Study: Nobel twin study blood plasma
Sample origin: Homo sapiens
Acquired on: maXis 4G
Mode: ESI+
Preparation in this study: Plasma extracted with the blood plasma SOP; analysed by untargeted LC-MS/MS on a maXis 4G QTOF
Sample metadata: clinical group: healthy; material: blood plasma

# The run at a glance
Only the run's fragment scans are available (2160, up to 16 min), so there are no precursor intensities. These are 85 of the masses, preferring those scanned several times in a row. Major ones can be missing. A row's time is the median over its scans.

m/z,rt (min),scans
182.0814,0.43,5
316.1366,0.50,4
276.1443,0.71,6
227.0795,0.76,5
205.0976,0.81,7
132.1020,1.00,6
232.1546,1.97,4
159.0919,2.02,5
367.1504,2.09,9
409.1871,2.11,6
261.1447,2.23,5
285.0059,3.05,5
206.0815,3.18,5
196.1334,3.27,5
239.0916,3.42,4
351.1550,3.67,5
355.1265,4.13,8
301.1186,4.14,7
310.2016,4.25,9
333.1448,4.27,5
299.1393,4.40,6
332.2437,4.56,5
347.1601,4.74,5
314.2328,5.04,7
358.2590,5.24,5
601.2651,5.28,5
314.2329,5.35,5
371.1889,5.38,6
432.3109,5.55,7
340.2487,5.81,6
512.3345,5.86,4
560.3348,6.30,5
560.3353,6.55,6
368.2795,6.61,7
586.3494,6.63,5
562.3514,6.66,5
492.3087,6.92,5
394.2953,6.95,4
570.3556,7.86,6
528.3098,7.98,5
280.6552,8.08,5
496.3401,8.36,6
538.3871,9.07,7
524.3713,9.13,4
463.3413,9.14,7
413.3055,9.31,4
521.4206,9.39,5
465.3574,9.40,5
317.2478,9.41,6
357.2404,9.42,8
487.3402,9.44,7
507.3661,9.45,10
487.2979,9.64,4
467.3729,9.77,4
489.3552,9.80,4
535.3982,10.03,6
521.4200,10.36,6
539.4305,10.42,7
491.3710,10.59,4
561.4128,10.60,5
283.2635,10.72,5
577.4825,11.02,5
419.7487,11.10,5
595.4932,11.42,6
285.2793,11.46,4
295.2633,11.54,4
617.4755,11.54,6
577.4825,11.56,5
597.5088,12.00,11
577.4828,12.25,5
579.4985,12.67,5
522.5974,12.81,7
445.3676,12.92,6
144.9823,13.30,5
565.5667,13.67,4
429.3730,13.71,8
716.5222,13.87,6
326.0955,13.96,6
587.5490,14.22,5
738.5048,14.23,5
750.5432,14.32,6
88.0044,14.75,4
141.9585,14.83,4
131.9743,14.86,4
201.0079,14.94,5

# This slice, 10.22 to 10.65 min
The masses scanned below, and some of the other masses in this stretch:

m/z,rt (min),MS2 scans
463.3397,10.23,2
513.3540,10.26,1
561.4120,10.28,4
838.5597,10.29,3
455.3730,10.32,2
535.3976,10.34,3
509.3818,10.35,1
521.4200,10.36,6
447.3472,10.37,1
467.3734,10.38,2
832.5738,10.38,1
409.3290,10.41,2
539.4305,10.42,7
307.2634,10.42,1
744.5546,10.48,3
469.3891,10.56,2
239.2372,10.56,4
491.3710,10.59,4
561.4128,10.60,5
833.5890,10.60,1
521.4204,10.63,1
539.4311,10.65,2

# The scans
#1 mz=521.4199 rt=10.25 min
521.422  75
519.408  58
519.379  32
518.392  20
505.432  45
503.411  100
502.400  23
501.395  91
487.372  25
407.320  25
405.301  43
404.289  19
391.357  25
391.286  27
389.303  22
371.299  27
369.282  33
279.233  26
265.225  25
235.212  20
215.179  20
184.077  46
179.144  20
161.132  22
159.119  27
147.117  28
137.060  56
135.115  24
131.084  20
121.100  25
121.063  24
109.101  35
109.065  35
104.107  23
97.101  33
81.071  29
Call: Losses from the precursor: H2O to 503.411. Fragments with one fitting formula: 161.132 C12H17+, 147.117 C11H15+, 109.065 C7H9O+, 104.107 C5H14NO+, 97.101 C7H13+. No confident formula. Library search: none.

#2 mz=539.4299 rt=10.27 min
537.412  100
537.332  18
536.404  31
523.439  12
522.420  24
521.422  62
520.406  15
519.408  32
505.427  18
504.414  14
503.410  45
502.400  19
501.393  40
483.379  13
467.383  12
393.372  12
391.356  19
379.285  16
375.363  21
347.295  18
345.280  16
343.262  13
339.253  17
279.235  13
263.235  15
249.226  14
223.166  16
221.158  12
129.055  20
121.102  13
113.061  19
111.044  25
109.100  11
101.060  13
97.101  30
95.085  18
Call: Ion formula probably C32H59O6+.

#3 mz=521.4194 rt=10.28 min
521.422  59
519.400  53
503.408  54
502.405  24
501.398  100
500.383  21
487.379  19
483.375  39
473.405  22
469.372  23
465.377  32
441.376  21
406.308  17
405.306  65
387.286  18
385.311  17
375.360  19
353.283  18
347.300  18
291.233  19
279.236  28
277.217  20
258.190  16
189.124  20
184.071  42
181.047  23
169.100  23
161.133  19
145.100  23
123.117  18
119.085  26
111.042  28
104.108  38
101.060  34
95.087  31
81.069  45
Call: Losses from the precursor: H2O to 503.408. Fragments with one fitting formula: 161.133 C12H17+, 123.117 C9H15+, 101.060 C5H9O2+, 81.069 C6H9+. No confident formula. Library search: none.

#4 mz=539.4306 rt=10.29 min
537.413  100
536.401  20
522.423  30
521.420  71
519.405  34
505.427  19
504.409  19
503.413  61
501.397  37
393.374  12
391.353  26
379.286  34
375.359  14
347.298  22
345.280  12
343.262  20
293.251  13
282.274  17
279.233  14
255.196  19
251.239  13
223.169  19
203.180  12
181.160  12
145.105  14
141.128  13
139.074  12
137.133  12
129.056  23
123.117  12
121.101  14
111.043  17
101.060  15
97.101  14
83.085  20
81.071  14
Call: Ion formula probably C32H59O6+. A better scan would help confirm this.

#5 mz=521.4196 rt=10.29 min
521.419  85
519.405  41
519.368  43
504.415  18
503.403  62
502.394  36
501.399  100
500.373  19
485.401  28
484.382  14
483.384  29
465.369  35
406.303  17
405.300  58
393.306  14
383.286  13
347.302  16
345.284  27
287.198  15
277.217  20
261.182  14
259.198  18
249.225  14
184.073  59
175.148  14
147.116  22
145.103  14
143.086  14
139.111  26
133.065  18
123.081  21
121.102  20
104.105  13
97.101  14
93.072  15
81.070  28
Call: Fragments with one fitting formula: 143.086 C11H11+, 123.081 C8H11O+, 97.101 C7H13+, 81.070 C6H9+. No confident formula. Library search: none.

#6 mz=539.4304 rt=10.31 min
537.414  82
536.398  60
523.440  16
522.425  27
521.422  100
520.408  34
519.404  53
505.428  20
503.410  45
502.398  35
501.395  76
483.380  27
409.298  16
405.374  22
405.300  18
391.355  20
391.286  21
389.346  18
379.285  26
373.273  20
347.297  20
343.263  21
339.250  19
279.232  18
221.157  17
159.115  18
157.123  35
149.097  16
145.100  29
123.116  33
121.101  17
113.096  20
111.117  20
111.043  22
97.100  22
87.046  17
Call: Ion formula probably C32H59O6+.

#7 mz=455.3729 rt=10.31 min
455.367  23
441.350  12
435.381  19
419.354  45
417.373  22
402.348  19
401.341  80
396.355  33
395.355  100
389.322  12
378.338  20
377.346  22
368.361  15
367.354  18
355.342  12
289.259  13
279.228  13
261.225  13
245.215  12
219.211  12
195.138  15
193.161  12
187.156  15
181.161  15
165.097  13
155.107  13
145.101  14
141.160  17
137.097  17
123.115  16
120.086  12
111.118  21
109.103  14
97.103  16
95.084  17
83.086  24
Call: Ion formula probably C27H51O5+. A better scan would help confirm this.

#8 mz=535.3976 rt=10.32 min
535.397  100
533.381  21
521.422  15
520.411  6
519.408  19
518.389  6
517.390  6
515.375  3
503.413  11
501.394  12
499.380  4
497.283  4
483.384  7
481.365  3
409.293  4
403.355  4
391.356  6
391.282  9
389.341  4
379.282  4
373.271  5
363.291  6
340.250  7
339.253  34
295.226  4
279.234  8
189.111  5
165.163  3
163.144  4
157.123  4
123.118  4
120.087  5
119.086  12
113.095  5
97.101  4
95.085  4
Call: Ion formula probably C32H55O6+. A better scan would help confirm this.

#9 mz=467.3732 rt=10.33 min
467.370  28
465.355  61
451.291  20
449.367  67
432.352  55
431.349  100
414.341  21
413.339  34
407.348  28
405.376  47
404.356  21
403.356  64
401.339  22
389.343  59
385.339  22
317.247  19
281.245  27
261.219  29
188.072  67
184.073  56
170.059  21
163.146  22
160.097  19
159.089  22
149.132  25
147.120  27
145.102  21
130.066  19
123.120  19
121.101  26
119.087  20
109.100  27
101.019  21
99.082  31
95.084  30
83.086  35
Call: Losses from the precursor: CH2O2 + H2O to 403.356. Fragments with one fitting formula: 160.097 C7H14NO3+, 121.101 C9H13+, 83.086 C6H11+. No confident formula. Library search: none.

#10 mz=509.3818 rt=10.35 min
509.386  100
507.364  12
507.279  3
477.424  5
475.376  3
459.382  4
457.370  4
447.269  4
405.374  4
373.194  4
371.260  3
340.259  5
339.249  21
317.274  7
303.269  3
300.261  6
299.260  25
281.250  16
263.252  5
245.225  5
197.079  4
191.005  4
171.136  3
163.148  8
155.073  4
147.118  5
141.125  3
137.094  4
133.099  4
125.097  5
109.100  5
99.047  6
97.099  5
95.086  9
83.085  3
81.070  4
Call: Ion formula probably C30H53O6+. A better scan would help confirm this.

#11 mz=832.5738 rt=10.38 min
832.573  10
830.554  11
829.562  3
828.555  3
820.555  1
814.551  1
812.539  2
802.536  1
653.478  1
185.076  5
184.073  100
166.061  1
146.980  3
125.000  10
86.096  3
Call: Ion formula probably C48H81NO8P+. What was isolated is the M+2 isotope of that ion.

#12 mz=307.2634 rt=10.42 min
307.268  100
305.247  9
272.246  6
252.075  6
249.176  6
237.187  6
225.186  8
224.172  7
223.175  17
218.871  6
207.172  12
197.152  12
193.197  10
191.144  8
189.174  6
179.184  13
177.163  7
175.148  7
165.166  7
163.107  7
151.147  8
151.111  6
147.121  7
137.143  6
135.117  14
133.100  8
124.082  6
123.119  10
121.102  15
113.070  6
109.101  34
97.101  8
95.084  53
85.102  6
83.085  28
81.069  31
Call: Fragments with one fitting formula: 135.117 C10H15+, 109.101 C8H13+, 97.101 C7H13+. No confident formula. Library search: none.

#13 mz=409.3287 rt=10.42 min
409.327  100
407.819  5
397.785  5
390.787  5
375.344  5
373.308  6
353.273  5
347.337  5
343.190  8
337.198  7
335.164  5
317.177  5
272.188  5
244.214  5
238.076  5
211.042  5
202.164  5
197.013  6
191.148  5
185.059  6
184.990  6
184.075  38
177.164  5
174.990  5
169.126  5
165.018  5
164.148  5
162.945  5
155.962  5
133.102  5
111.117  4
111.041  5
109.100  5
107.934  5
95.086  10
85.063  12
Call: Losses from the precursor: 2 H2O to 373.308. Fragments with one fitting formula: 111.117 C8H15+, 95.086 C7H11+. No confident formula. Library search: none.

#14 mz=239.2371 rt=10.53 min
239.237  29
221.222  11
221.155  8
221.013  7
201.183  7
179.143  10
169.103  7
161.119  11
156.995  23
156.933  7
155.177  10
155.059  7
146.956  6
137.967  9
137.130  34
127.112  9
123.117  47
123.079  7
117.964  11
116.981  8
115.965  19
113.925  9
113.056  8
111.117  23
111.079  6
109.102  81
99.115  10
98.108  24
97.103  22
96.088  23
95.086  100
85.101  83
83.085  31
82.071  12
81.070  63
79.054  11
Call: Ion formula C16H31O+; adduct and structure open. Class: Fatty Acyls. A better scan would help confirm this.
Fragment ions:
- 239.237: C16H31O+ (precursor)
- 127.112: C8H15O+
- 123.117: C9H15+
- 111.117: C8H15+
- 111.079: C7H11O+
- 95.086: C7H11+
- 85.101: C6H13+
- 83.085: C6H11+
- 81.070: C6H9+
- 79.054: C6H7+
Possible structures for C16H32O2 [M+H-H2O]+ (probability):
- Palmitic acid, CCCCCCCCCCCCCCCC(=O)O: 0.47
- 2,3-dimethyltetradecanoic acid, CCCCCCCCCCCC(C)C(C)C(=O)O: 0.05
- not listed: 0.48

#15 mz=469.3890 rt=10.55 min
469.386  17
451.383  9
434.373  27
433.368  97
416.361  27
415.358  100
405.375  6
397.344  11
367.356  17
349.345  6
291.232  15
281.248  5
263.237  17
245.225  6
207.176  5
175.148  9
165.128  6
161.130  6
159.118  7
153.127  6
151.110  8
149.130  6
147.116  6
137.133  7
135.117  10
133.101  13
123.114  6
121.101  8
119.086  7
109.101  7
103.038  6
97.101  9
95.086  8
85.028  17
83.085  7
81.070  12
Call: Ion formula probably C28H53O5+.
Fragment ions:
- 469.386: C28H53O5+ (precursor)
- 433.368: C28H49O3+
- 415.358: C28H47O2+
- 281.248: C18H33O2+
- 263.237: C18H31O+
- 175.148: C13H19+
- 165.128: C11H17O+
- 159.118: C12H15+
- 153.127: C10H17O+
- 147.116: C11H15+
- 137.133: C10H17+
- 135.117: C10H15+
- 133.101: C10H13+
- 121.101: C9H13+
- 119.086: C9H11+
- 109.101: C8H13+
- 103.038: C4H7O3+
- 97.101: C7H13+
- 95.086: C7H11+
- 85.028: C4H5O2+
- 83.085: C6H11+
- 81.070: C6H9+

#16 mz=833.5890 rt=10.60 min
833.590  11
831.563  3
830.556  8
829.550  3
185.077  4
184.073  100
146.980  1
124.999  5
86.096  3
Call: Likely the lipid PC 40:7 (C48H82NO8P, [M+H]+). What was isolated is the M+1 isotope of that ion.

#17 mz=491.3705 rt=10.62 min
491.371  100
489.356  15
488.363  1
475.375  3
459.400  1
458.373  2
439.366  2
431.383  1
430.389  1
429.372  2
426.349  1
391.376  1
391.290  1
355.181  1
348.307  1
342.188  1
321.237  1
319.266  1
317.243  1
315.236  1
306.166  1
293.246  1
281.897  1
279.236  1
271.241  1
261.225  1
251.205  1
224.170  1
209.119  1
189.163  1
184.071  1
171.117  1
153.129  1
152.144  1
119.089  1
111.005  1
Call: Ion formula probably C28H52NaO5+. A better scan would help confirm this.

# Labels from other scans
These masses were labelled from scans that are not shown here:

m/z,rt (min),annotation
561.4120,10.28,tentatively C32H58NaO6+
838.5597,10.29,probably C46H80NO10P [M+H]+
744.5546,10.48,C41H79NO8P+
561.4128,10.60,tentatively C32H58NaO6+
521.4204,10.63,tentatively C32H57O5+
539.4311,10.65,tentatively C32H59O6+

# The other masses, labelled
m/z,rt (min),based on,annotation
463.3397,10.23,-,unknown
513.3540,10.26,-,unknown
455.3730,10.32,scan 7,tentatively C27H51O5+
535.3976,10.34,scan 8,tentatively C32H55O6+
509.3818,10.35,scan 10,tentatively C30H53O6+
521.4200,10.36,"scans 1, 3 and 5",unknown
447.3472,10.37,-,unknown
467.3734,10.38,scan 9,unknown
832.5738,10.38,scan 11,perhaps an isotope peak of C48H81NO8P+
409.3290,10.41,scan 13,unknown
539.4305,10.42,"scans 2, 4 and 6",tentatively C32H59O6+
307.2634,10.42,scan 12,unknown
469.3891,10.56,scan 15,tentatively C28H53O5+
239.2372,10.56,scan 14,probably C16H31O+
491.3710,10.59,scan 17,tentatively C28H52NaO5+
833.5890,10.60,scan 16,perhaps an isotope peak of C48H83NO8P+